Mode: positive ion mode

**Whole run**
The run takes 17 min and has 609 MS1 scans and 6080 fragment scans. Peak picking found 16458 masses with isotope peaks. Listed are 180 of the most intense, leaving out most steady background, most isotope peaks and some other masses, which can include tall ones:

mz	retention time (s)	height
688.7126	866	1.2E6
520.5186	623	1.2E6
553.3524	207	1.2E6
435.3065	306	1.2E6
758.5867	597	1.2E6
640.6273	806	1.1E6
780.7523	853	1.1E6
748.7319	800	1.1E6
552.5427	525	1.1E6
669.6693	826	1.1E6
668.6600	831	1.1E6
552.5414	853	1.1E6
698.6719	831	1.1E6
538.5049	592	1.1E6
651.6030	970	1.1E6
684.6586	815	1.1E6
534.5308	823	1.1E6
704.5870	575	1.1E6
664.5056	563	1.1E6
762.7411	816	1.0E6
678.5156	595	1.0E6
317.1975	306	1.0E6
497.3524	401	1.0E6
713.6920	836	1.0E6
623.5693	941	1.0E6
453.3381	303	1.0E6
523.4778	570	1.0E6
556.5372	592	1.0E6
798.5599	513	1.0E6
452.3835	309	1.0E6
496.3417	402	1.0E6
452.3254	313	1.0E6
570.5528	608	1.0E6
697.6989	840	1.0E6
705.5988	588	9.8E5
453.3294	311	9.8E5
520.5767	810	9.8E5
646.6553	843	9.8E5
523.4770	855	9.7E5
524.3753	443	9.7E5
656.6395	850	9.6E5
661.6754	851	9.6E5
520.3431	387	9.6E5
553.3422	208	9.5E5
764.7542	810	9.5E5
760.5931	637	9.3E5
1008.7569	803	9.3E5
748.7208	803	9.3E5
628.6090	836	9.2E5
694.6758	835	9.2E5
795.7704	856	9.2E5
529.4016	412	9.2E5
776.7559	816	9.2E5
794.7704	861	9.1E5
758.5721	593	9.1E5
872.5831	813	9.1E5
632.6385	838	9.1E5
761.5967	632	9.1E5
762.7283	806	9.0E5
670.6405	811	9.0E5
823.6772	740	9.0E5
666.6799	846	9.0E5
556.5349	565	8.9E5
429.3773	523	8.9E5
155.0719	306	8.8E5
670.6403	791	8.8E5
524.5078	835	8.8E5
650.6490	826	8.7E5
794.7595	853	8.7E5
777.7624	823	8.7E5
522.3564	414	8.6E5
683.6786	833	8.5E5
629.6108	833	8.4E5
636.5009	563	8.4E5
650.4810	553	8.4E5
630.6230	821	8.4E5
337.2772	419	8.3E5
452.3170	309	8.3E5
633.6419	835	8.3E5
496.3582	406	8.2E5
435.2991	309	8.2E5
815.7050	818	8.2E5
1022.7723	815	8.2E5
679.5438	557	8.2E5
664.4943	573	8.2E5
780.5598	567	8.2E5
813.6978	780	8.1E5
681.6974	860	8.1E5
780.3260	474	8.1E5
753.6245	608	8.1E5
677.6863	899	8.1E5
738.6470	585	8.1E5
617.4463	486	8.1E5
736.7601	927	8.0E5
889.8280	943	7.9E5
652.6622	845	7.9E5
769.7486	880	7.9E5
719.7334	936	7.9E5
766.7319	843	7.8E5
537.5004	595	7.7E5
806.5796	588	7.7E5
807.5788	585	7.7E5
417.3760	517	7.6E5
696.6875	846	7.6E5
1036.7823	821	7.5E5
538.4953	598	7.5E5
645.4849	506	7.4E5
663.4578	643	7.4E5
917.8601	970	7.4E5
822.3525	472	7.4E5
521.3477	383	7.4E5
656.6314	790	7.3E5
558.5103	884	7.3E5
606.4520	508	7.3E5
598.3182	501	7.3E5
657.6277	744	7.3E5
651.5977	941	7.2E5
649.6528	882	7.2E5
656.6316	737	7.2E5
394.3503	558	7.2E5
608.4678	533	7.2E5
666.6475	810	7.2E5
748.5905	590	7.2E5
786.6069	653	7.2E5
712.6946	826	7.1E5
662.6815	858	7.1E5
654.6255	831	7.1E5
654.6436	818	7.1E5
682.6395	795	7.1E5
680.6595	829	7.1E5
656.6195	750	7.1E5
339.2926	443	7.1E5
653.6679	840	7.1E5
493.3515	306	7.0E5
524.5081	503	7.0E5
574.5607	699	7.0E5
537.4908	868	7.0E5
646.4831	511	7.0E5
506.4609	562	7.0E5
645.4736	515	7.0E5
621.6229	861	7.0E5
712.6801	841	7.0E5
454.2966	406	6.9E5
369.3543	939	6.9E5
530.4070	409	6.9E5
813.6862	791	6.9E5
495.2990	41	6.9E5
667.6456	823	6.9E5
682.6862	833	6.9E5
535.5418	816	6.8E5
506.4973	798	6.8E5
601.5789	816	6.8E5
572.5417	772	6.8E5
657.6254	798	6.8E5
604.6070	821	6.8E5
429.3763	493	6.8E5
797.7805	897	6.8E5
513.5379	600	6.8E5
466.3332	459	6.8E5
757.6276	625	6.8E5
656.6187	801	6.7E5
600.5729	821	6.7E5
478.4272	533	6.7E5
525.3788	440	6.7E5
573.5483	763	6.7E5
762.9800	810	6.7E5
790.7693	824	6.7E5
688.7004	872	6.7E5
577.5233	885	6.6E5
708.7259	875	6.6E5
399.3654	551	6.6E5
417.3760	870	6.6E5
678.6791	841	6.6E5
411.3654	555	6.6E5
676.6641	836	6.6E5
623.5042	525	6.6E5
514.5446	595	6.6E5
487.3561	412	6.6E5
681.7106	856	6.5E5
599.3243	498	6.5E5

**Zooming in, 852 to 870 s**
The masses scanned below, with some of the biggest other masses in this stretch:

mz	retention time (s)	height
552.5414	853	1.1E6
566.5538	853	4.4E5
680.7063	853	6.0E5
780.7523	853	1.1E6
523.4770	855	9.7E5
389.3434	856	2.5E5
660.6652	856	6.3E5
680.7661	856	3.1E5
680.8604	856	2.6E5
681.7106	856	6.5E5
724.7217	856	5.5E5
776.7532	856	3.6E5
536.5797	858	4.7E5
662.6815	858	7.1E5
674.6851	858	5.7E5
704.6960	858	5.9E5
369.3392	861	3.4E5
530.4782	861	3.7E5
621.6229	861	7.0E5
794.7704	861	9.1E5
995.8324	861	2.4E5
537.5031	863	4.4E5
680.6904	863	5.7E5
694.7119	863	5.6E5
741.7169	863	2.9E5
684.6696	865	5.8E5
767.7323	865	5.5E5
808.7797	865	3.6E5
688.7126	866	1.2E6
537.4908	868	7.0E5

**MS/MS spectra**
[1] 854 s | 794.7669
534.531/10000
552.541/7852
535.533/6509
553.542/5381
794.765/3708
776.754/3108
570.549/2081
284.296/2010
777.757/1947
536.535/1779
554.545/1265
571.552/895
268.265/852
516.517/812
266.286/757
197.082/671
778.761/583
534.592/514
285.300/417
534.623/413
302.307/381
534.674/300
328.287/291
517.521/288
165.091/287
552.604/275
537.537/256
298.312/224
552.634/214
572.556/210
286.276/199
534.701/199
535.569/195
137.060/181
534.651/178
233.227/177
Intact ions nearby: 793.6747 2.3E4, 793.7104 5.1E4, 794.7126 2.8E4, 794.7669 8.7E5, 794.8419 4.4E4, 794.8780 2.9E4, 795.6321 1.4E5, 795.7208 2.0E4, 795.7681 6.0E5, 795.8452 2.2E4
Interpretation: Precursor loses H2O to 776.754. Assigned ions: 776.754 C50H98NO4+, 570.549 C35H72NO4+, 552.541 C35H70NO3+, 284.296 C18H38NO+, 268.265 C17H34NO+, 266.286 C18H36N+. Composition C50H100NO5+; not identified further. Class: Fatty Acyls.

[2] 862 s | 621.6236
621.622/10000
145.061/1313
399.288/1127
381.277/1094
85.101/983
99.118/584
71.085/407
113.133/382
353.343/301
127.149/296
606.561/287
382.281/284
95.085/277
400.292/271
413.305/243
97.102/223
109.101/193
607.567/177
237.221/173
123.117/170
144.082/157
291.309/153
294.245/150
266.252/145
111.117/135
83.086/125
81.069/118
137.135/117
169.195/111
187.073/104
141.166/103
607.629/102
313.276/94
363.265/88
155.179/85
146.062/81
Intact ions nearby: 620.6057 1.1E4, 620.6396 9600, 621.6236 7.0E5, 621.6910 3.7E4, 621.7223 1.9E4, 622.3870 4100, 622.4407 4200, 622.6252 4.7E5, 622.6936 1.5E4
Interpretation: By mass alone: 127.149 C9H19+, 113.133 C8H17+, 99.118 C7H15+, 85.101 C6H13+, 71.085 C5H11+.

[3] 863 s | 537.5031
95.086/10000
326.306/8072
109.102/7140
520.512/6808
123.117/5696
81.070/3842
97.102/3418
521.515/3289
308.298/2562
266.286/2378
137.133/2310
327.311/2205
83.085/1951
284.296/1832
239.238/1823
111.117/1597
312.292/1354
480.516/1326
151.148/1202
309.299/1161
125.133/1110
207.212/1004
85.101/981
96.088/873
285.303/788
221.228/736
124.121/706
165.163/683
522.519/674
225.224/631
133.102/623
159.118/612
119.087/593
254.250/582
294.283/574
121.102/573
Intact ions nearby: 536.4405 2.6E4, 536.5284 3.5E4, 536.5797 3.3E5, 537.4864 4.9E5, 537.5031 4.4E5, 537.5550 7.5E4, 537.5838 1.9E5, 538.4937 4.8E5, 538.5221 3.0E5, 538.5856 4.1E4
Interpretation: By mass alone: 123.117 C9H15+, 109.102 C8H13+, 97.102 C7H13+, 95.086 C7H11+, 81.070 C6H9+. Formula candidates: C33H65N2O3+, score 0.33. The spectrum may be mixed.

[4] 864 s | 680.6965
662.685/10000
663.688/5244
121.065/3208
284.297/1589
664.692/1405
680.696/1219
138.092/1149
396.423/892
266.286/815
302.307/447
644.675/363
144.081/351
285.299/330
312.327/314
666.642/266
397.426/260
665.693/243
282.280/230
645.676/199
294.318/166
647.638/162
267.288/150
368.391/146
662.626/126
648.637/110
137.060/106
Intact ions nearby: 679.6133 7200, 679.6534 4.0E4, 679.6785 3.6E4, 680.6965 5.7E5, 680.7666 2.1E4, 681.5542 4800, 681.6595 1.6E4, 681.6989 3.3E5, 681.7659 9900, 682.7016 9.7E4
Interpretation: Peaks explained: 662.685 C44H88NO2+, 396.423 C26H54NO+, 284.297 C18H38NO+, 266.286 C18H36N+, 138.092 C8H12NO+, 121.065 C8H9O+. Likely formula C44H89NO3 ([M+H]+, ion C44H90NO3+). Class: Sphingolipids.

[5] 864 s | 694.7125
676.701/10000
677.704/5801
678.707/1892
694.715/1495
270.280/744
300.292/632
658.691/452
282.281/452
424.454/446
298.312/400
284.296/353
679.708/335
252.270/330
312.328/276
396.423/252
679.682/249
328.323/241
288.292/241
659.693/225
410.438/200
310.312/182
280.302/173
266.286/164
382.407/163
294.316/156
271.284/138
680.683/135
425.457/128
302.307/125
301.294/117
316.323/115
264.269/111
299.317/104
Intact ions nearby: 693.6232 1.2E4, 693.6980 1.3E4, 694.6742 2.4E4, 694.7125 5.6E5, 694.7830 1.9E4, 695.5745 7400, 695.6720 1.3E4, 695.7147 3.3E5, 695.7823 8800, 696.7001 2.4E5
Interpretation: [M+H]+ of Cer 45:0;O2, C45H91NO3.

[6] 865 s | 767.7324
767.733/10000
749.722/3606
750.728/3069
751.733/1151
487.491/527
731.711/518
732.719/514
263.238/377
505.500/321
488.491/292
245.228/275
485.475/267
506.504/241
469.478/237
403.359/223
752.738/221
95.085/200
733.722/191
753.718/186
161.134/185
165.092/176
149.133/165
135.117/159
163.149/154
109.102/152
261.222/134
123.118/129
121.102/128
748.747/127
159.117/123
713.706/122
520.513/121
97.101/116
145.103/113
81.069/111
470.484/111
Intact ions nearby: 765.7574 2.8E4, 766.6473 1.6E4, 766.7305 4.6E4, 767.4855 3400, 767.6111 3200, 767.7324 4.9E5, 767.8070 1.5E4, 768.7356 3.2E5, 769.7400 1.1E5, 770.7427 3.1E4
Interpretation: Precursor loses H2O to 749.722, 2 H2O to 731.711. By mass alone: 95.085 C7H11+.

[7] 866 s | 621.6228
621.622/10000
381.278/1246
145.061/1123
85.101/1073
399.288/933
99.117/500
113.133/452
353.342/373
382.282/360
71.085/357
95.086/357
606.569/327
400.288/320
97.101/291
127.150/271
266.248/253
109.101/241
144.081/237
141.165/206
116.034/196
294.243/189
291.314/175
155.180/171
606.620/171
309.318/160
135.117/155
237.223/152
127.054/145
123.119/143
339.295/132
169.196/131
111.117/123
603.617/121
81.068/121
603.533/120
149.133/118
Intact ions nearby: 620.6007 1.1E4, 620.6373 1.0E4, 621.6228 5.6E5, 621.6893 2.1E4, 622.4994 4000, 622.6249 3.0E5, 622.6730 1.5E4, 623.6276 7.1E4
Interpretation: By mass alone: 145.061 C5H9N2O3+, 113.133 C8H17+, 99.117 C7H15+, 85.101 C6H13+, 71.085 C5H11+.

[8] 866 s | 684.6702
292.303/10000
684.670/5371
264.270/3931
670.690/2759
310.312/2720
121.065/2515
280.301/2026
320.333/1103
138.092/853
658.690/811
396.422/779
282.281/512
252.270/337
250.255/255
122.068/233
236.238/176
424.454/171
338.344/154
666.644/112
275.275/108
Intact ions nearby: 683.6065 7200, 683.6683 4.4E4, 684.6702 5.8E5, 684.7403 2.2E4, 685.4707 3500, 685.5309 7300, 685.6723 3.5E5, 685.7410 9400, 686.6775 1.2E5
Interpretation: Fragments: 310.312 C20H40NO+, 264.270 C18H34N+, 121.065 C8H9O+. Fragments are those of a ceramide. Mass fits Cer 46:3;O2, C46H87NO3, as [M+H-H2O]+. Only the total of carbons and double bonds is known.

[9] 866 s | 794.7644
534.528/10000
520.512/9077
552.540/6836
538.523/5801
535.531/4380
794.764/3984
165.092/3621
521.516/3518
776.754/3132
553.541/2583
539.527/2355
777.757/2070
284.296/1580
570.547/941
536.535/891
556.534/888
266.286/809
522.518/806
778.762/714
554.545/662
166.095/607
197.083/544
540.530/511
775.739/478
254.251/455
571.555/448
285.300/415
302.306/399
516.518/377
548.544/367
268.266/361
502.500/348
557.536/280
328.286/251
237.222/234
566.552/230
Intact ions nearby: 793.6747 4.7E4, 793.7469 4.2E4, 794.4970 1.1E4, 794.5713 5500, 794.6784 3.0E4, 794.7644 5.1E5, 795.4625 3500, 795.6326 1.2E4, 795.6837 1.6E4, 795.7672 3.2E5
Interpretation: Precursor loses H2O to 776.754. Assigned ions: 776.754 C50H98NO4+, 552.540 C35H70NO3+, 538.523 C34H68NO3+, 534.528 C35H68NO2+, 520.512 C34H66NO2+, 165.092 C10H13O2+. [M+H]+ of C50H99NO5; probably CCCCCCCCCCCCCCCC(O)C(CO)NC(=O)CC(CCCCCCCCCCCCCC)OC(=O)CCCCCCCCCCCCCC or a near isomer. Class: Fatty Acyls.
Structure candidates for C50H99NO5 [M+H]+, most likely first:
CCCCCCCCCCCCCCCC(O)C(CO)NC(=O)CC(CCCCCCCCCCCCCC)OC(=O)CCCCCCCCCCCCCC, p=23%
other, p=77%

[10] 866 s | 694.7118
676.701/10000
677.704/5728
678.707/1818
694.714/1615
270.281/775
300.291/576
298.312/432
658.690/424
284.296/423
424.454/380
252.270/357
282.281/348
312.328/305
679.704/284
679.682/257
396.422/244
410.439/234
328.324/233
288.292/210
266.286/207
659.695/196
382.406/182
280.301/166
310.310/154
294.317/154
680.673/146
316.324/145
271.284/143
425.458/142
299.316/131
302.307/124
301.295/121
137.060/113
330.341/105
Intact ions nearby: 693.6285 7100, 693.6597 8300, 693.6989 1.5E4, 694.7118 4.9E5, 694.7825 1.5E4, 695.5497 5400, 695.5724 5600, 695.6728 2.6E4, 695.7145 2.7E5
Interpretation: Peaks explained: 676.701 C45H90NO2+, 300.291 C18H38NO2+, 270.281 C17H36NO+. [M+H]+ of Cer 45:0;O2, C45H91NO3.

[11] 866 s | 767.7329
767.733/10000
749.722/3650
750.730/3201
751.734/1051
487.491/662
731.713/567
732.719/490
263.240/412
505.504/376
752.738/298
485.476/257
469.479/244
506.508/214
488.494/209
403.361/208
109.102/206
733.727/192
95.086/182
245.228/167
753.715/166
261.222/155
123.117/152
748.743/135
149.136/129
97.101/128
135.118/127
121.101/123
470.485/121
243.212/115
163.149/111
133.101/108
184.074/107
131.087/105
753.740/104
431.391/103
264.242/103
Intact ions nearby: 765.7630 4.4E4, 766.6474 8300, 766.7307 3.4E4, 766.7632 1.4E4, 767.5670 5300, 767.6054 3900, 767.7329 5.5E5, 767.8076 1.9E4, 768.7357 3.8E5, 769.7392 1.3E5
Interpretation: Precursor loses H2O to 749.722, 2 H2O to 731.713. By mass alone: 109.102 C8H13+.

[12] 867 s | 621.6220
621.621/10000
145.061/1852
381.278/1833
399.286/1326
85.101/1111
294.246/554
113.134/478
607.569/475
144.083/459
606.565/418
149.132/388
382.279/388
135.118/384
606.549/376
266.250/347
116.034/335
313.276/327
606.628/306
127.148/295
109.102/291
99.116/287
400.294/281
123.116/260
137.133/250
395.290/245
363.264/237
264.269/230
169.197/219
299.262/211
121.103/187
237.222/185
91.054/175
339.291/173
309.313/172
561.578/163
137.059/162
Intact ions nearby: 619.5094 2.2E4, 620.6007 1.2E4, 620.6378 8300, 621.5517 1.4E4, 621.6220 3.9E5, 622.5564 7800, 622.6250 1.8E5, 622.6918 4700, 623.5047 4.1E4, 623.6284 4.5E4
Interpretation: By mass alone: 145.061 C5H9N2O3+, 127.148 C9H19+, 116.034 C4H6NO3+, 113.134 C8H17+, 85.101 C6H13+.

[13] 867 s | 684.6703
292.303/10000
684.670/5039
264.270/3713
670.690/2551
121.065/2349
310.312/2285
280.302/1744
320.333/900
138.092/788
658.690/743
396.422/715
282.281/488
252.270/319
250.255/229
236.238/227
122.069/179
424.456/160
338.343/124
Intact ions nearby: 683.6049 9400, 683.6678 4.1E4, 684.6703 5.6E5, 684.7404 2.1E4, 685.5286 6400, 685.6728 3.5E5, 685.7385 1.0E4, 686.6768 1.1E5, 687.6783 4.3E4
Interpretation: Assigned ions: 292.303 C20H38N+, 264.270 C18H34N+. Fragments are those of a ceramide. Mass fits Cer 46:3;O2, C46H87NO3, as [M+H-H2O]+.

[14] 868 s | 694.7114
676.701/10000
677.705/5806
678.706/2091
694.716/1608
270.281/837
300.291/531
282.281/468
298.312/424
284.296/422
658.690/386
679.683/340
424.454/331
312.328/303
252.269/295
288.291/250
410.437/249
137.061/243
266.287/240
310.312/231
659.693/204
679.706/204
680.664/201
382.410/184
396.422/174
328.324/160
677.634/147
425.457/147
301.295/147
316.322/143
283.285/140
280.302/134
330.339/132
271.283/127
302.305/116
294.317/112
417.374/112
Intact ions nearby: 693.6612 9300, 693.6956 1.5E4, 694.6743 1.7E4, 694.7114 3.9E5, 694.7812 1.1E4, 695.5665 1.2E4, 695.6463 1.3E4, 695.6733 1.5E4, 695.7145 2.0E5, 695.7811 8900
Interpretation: Fragment formulas: 676.701 C45H90NO2+, 270.281 C17H36NO+. [M+H]+ of Cer 45:0;O2, C45H91NO3.

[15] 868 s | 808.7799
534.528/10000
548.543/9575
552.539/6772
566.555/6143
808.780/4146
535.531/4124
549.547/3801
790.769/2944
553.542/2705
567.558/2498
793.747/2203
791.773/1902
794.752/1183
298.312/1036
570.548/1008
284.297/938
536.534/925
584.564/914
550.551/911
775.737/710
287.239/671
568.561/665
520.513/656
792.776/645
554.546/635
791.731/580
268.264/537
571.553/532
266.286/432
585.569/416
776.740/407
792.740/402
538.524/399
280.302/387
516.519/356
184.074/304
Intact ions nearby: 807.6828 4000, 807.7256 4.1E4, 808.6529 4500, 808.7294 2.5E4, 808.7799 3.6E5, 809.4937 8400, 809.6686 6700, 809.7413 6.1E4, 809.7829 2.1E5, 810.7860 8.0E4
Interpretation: Precursor loses H2O to 790.769. Fragments: 566.555 C36H72NO3+, 552.539 C35H70NO3+, 548.543 C36H70NO2+, 534.528 C35H68NO2+. Likely formula C51H101NO5 ([M+H]+, ion C51H102NO5+).

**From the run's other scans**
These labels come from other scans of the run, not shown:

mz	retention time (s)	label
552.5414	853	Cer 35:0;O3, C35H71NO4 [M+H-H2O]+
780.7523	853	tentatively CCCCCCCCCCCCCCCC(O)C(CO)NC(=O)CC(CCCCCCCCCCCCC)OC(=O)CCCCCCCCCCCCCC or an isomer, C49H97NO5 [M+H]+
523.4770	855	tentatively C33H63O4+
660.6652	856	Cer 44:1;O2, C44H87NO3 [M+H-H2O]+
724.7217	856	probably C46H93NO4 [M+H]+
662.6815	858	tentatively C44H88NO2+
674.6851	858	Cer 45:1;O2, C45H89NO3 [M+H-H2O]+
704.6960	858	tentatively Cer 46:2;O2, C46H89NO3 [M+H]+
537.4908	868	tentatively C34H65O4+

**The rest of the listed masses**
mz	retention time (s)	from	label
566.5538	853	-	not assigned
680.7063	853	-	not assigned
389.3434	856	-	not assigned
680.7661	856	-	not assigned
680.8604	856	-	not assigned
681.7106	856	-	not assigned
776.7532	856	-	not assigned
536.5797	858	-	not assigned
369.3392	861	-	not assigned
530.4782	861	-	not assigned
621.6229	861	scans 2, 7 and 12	not assigned
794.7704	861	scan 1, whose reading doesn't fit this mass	not assigned
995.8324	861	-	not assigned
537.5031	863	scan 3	not assigned
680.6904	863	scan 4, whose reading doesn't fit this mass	not assigned
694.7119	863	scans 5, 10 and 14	Cer 45:0;O2, C45H91NO3 [M+H]+
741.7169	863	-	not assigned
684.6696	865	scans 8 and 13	Cer 46:3;O2, C46H87NO3 [M+H-H2O]+
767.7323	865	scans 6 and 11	not assigned
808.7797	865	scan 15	probably C51H101NO5 [M+H]+
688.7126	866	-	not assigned